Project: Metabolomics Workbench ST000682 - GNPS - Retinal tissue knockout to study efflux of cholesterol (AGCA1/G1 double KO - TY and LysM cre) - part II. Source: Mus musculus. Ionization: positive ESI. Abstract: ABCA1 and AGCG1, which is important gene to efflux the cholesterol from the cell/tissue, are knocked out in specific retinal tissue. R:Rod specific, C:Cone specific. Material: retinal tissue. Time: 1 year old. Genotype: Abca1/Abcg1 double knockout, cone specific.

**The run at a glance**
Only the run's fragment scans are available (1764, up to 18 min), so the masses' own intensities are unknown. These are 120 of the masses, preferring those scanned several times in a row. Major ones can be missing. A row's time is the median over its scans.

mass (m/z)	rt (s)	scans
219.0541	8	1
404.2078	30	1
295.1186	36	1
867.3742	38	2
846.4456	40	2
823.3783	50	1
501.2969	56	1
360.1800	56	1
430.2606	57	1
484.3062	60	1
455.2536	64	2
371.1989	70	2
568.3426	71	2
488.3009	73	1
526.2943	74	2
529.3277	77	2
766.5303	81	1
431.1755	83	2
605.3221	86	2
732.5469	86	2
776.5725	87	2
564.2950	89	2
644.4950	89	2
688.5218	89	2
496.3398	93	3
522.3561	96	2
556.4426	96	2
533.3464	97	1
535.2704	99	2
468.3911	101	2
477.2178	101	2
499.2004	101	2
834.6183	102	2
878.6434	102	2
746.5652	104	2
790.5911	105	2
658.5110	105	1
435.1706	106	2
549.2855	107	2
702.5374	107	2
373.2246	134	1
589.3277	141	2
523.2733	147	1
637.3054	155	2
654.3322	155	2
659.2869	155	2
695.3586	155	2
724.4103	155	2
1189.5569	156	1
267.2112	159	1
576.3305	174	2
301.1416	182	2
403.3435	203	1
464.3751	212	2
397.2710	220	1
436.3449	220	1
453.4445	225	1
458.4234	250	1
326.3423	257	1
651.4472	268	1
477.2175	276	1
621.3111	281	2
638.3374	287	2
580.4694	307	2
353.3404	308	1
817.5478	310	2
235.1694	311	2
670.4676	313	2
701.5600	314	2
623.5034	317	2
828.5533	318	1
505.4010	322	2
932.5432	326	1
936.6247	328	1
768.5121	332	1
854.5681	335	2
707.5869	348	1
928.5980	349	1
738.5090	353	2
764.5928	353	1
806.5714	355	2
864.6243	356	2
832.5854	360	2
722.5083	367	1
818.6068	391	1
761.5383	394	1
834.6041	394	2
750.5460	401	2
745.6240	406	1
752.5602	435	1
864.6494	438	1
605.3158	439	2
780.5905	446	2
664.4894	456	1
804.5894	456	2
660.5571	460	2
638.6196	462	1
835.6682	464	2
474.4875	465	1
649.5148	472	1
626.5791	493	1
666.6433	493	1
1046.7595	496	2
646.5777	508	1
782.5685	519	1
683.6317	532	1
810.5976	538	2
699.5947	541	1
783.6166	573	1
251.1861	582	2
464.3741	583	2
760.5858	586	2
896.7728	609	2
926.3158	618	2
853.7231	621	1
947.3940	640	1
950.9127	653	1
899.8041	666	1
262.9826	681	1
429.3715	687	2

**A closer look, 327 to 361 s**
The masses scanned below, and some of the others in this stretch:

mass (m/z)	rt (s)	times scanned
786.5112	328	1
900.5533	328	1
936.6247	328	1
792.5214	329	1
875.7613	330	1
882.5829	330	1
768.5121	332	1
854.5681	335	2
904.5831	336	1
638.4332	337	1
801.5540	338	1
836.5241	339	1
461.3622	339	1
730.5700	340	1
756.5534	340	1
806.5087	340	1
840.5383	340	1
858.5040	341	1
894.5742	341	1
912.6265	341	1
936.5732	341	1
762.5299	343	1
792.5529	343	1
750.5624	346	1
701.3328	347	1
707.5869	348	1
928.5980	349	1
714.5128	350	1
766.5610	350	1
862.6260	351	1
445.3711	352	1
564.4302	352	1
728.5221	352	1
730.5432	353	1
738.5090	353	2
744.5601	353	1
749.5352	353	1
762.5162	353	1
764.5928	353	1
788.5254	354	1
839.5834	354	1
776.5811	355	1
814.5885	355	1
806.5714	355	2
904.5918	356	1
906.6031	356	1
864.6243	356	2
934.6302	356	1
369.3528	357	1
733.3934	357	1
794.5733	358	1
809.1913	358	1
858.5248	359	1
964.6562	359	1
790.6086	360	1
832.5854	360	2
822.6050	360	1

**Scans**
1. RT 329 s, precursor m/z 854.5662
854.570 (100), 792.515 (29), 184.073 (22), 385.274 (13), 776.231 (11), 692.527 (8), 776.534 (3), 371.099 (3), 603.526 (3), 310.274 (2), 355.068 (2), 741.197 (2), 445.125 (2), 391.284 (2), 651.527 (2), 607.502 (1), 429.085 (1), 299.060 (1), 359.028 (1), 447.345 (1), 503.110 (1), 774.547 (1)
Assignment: [M+H]+ of PC 42:10, C50H80NO8P (rule-based lipid annotation).
Peak assignments: 184.073 = C5H15NO4P+ | 310.274 = C19H36NO2+ | 391.284 = C24H39O4+ | 854.570 = precursor

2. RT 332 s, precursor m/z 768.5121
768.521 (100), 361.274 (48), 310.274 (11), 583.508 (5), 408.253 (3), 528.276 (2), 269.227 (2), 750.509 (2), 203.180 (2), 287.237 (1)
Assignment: A weak lead: PS O-36:5, C42H74NO9P, [M+H]+. Estimated probability 0.55.
Peak assignments: 310.274 = C19H36NO2+ | 361.274 = C23H37O3+ | 583.508 = C39H67O3+ loss of C3H8NO6P | 768.521 = precursor

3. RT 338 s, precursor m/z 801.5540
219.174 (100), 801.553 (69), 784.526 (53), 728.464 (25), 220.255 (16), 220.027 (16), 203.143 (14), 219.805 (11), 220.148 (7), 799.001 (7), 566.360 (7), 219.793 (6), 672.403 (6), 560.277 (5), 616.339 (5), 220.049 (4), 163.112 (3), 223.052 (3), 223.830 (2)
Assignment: [M+NH4]+ of C48H69N3O6; best candidate, uncertain: Irganox 3114, CC(C)(C)c1cc(Cn2c(=O)n(Cc3cc(C(C)(C)C)c(O)c(C(C)(C)C)c3)c(=O)n(Cc3cc(C(C)(C)C)c(O)c(C(C)(C)C)c3)c2=O)cc(C(C)(C)C)c1O. Estimated probability 0.65. Class: Benzene and substituted derivatives.
Possible structures for C48H69N3O6 [M+NH4]+ (probability): Irganox 3114, CC(C)(C)c1cc(Cn2c(=O)n(Cc3cc(C(C)(C)C)c(O)c(C(C)(C)C)c3)c(=O)n(Cc3cc(C(C)(C)C)c(O)c(C(C)(C)C)c3)c2=O)cc(C(C)(C)C)c1O: 0.65 | not listed: 0.35
Peak assignments: 203.143 = C14H19O+ | 219.174 = C15H23O+ | 560.277 = C32H38N3O6+ | 616.339 = C36H46N3O6+ loss of C12H27N | 672.403 = C40H54N3O6+ loss of C8H19N | 728.464 = C44H62N3O6+ loss of C4H11N | 784.526 = C48H70N3O6+ loss of NH3 | 801.553 = precursor

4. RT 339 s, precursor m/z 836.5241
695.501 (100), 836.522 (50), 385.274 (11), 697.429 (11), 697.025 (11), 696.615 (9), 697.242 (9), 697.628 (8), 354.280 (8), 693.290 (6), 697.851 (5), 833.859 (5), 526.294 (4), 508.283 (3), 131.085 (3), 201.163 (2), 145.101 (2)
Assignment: phosphatidylethanolamine; PE 44:12; C49H74NO8P; [M+H]+.
Peak assignments: 354.280 = C24H36NO+ | 385.274 = C25H37O3+ | 836.522 = precursor

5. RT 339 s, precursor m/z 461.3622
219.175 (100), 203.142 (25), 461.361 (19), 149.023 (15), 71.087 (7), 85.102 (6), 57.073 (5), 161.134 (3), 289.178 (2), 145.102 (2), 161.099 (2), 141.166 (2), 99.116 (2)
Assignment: Best ion formula, uncertain: C29H49O4+. The call may need more than this one scan. Estimated probability 0.58.
Peak assignments: 85.102 = C6H13+ | 149.023 = C8H5O3+ | 203.142 = C14H19O+ | 219.175 = C15H23O+ | 461.361 = precursor

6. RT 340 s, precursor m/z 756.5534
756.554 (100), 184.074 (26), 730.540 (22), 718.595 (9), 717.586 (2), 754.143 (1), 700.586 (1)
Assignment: Fragments are those of a phosphatidylcholine. Mass fits PC 34:3, C42H78NO8P, as [M+H]+.
Peak assignments: 184.074 = C5H15NO4P+ | 730.540 = C40H77NO8P+ loss of C2H2 | 756.554 = precursor

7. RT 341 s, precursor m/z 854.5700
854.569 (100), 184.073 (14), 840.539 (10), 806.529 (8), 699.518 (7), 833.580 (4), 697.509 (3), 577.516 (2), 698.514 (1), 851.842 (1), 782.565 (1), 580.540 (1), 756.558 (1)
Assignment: Lipid: PC 42:10 (C50H80NO8P, [M+H]+). Sum composition; the individual chains are not resolved.
Peak assignments: 184.073 = C5H15NO4P+ | 577.516 = C37H69O4+ | 806.529 = C49H75O7P+• | 854.569 = precursor

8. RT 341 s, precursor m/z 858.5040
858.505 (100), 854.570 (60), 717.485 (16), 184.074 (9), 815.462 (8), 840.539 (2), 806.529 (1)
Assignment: Comes out with scan 4, and the two masses fit one molecule, C49H74NO8P, as [M+H]+ there and [M+Na]+ here. The ion is then C49H74NNaO8P+.

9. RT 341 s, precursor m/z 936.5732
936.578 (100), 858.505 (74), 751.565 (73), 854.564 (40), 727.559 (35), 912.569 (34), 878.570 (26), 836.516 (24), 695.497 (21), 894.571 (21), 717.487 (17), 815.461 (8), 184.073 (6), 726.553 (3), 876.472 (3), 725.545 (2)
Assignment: A weak lead: PS 48:12, C54H82NO10P, [M+H]+. Estimated probability 0.68.
Peak assignments: 184.073 = C5H15NO4P+ | 717.487 = C42H70O7P+ | 836.516 = C53H73O6P+• | 854.564 = C50H81NO8P+ loss of C4H2O2 | 858.505 = C51H73NO8P+ | 878.570 = C52H81NO8P+ loss of C2H2O2 | 894.571 = C53H83O9P+• | 936.578 = precursor

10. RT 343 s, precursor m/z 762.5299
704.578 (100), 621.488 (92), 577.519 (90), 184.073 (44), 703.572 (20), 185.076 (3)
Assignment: Lipid: PS 34:1 (C40H76NO10P, [M+H]+).
Peak assignments: 577.519 = C37H69O4+ loss of C3H8NO6P

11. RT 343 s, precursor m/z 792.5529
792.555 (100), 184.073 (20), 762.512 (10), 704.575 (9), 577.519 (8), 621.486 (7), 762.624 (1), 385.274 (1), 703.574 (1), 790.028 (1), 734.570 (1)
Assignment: Best ion formula, uncertain: C45H79NO8P+. Estimated probability 0.84. Class: Glycerophospholipids. A better scan would help confirm this.
Peak assignments: 184.073 = C5H15NO4P+ | 577.519 = C37H69O4+ | 704.575 = C43H79NO4P+ loss of C2O4 | 792.555 = precursor

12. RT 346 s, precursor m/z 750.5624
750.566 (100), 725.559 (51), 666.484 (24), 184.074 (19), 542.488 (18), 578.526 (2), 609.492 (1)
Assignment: Best ion formula, uncertain: C40H81NO9P+. Estimated probability 0.68. Class: Glycerophospholipids. A better scan would help confirm this.
Peak assignments: 184.074 = C5H15NO4P+ | 578.526 = C33H73NO4P+ loss of C7H8O5 | 666.484 = C38H69NO6P+ | 750.566 = precursor

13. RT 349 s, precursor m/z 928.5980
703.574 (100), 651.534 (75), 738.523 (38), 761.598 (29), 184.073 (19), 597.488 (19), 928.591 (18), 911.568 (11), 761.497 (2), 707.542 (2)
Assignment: Best ion formula, uncertain: C49H87NO13P+. A better scan would help confirm this. Estimated probability 0.80.
Peak assignments: 184.073 = C5H15NO4P+ | 738.523 = C38H77NO10P+ loss of C11H10O3 | 911.568 = C49H84O13P+ loss of NH3 | 928.591 = precursor

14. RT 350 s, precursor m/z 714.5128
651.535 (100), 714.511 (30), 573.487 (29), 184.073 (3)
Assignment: Best ion formula, uncertain: C39H73NO8P+. A better scan would help confirm this. Some main peaks are unassigned, so the spectrum may be mixed.

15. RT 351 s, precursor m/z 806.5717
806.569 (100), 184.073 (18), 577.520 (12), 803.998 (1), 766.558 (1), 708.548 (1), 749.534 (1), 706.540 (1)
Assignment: Fragments are those of a phosphatidylcholine. Mass fits PC 38:6, C46H80NO8P, as [M+H]+. Only the total of carbons and double bonds is known.
Peak assignments: 184.073 = C5H15NO4P+ | 577.520 = C37H69O4+ | 806.569 = precursor

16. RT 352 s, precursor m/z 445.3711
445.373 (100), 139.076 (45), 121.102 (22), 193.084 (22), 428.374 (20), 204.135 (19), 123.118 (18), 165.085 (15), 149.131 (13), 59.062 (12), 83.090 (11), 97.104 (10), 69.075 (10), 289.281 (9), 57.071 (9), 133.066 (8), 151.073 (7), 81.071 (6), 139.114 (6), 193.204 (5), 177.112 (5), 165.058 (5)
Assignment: Small ions: 139.076 C8H11O2+, 121.102 C9H13+, 81.071 C6H9+. No confident formula. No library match.

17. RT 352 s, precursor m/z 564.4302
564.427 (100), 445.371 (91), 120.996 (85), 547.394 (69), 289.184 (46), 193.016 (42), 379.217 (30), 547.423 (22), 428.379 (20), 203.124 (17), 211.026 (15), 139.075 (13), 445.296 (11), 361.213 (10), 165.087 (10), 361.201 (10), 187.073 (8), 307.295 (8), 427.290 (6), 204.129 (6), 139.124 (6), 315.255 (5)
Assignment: The ion is C30H62NO6S+. Estimated probability 0.99.
Peak assignments: 120.996 = C3H5O3S+ | 139.075 = C8H11O2+ | 193.016 = C6H9O5S+ | 211.026 = C6H11O6S+ | 289.184 = C15H29O3S+ | 379.217 = C18H35O6S+ loss of C12H27N | 445.371 = C26H53O3S+ loss of C4H9NO3 | 564.427 = precursor

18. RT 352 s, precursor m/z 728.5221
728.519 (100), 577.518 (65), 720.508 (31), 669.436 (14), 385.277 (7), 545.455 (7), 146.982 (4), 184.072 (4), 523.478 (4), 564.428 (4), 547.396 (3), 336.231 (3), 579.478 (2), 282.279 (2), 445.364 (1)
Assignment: Likely the lipid PC 30:0 (C38H76NO8P, [M+Na]+). A better scan would help confirm this. Estimated probability 0.73.
Peak assignments: 146.982 = C2H5NaO4P+ | 728.519 = precursor

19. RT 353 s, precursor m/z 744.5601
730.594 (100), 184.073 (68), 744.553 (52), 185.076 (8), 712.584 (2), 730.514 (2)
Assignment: The ion is C41H79NO8P+.

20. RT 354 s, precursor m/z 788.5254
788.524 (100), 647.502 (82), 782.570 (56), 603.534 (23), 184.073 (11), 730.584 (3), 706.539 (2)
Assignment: The ion is C45H75NO8P+.

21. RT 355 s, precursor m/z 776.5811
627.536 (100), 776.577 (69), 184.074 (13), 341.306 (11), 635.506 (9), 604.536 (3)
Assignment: Likely the lipid PS O-36:1 (C42H82NO9P, [M+H]+). Estimated probability 0.82.
Peak assignments: 184.074 = C5H15NO4P+ | 341.306 = C21H41O3+ | 627.536 = C41H71O4+ | 776.577 = precursor

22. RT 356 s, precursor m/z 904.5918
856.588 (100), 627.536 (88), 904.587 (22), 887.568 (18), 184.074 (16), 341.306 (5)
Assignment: Best ion formula, uncertain: C47H87NO13P+. Estimated probability 0.81. Class: Glycerophospholipids.
Peak assignments: 184.074 = C5H15NO4P+ | 341.306 = C21H41O3+ | 627.536 = C41H71O4+ | 887.568 = C47H84O13P+ loss of NH3 | 904.587 = precursor

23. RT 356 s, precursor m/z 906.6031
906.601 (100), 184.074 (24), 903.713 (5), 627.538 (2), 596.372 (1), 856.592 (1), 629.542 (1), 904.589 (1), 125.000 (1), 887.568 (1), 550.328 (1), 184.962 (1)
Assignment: Lipid: PC 46:12 (C54H84NO8P, [M+H]+).
Peak assignments: 125.000 = C2H6O4P+ | 184.074 = C5H15NO4P+ | 906.601 = precursor

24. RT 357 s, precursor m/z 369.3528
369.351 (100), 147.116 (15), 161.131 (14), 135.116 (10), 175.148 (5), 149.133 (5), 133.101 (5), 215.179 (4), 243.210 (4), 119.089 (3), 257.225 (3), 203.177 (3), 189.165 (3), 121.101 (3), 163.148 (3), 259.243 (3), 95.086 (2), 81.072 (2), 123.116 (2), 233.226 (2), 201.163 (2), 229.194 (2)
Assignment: [M+H-H2O]+ of C27H46O; a weak lead is Cholesterol, CC(C)CCCC(C)C1CCC2C3CC=C4CC(O)CCC4(C)C3CCC12C or something close to it. Estimated probability 0.61. Class: Steroids and steroid derivatives.
Possible structures for C27H46O [M+H-H2O]+ (probability): Cholesterol, CC(C)CCCC(C)C1CCC2C3CC=C4CC(O)CCC4(C)C3CCC12C: 0.30 | not listed: 0.70
Peak assignments: 95.086 = C7H11+ | 121.101 = C9H13+ | 133.101 = C10H13+ | 135.116 = C10H15+ | 147.116 = C11H15+ | 149.133 = C11H17+ | 163.148 = C12H19+ | 175.148 = C13H19+ loss of C14H26 | 201.163 = C15H21+ loss of C12H24 | 215.179 = C16H23+ loss of C11H22 | 229.194 = C17H25+ loss of C10H20 | 233.226 = C17H29+ loss of C10H16 | 243.210 = C18H27+ loss of C9H18 | 257.225 = C19H29+ loss of C8H16 | 259.243 = C19H31+ loss of C8H14 | 369.351 = precursor

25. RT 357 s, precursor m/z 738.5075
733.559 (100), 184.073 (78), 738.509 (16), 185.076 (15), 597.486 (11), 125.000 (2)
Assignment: Best ion formula, uncertain: C41H73NO8P+. Some main peaks are unassigned, so the spectrum may be mixed.

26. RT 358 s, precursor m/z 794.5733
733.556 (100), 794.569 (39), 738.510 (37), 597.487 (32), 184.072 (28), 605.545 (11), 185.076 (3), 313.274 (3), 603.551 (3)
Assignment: Best ion formula, uncertain: C45H81NO8P+. Estimated probability 0.51.
Peak assignments: 184.072 = C5H15NO4P+ | 733.556 = C44H78O6P+ loss of CH3NO2 | 738.510 = C41H73NO8P+ loss of C4H8 | 794.569 = precursor

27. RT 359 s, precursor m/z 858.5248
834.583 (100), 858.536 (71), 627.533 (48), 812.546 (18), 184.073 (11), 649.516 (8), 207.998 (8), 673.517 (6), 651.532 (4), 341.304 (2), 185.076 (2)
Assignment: Best ion formula, uncertain: C46H78NNaO10P+. Another ion of the same compound would help confirm this.

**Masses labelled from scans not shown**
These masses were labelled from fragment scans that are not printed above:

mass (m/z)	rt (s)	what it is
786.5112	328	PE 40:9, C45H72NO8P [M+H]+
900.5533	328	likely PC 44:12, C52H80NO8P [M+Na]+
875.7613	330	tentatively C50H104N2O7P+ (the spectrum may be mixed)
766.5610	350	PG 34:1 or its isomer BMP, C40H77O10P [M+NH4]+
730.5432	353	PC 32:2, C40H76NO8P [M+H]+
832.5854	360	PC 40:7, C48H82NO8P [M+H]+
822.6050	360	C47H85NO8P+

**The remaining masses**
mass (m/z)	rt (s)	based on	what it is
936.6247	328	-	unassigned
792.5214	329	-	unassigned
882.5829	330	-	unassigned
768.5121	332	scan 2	tentatively PS O-36:5, C42H74NO9P [M+H]+
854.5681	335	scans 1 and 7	PC 42:10, C50H80NO8P [M+H]+
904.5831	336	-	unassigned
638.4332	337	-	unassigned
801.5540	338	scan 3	tentatively Irganox 3114, C48H69N3O6 [M+NH4]+, usually a lab contaminant
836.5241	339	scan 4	PE 44:12, C49H74NO8P [M+H]+
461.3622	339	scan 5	tentatively C29H49O4+
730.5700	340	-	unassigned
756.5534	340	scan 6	PC 34:3, C42H78NO8P [M+H]+
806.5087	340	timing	probably [M+Na]+ of the molecule that gives 801.5540 (tentatively Irganox 3114), usually a lab contaminant
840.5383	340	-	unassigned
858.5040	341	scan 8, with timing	probably [M+Na]+ of the molecule that gives 836.5241 (PE 44:12)
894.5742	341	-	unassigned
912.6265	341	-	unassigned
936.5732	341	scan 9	tentatively PS 48:12, C54H82NO10P [M+H]+
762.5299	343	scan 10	PS 34:1, C40H76NO10P [M+H]+
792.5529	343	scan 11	tentatively C45H79NO8P+
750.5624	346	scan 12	tentatively C40H81NO9P+
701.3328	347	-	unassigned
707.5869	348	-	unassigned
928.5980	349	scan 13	tentatively C49H87NO13P+
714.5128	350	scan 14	tentatively C39H73NO8P+ (the spectrum may be mixed)
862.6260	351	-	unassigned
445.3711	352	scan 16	unassigned
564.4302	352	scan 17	C30H62NO6S+
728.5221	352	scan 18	likely PC 30:0, C38H76NO8P [M+Na]+
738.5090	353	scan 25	tentatively C41H73NO8P+ (the spectrum may be mixed)
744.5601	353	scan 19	probably C41H79NO8P+
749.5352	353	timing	probably [M+H]+ of the molecule that gives 766.5610 (PG 34:1 or its isomer BMP)
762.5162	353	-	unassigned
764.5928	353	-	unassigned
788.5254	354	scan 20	probably C45H75NO8P+
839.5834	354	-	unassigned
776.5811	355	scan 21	likely PS O-36:1, C42H82NO9P [M+H]+
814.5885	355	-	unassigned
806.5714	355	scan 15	PC 38:6, C46H80NO8P [M+H]+
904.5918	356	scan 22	tentatively C47H87NO13P+
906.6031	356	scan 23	PC 46:12, C54H84NO8P [M+H]+
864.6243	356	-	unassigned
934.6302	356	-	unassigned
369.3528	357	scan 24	tentatively Cholesterol or an isomer, C27H46O [M+H-H2O]+
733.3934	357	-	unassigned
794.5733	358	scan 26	tentatively C45H81NO8P+
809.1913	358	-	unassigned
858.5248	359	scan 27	tentatively C46H78NNaO10P+
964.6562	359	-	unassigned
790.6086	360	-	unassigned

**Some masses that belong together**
- At 338 s, 2 masses probably come from one molecule, tentatively Irganox 3114 (C48H69N3O6), usually a lab contaminant: 801.5540 [M+NH4]+ and 806.5087 [M+Na]+.
- At 339 s, 2 masses probably come from one molecule, PE 44:12 (C49H74NO8P): 836.5241 [M+H]+ and 858.5040 [M+Na]+.
- At 350 s, 2 masses probably come from one molecule, PG 34:1 or its isomer BMP (C40H77O10P): 766.5610 [M+NH4]+ and 749.5352 [M+H]+.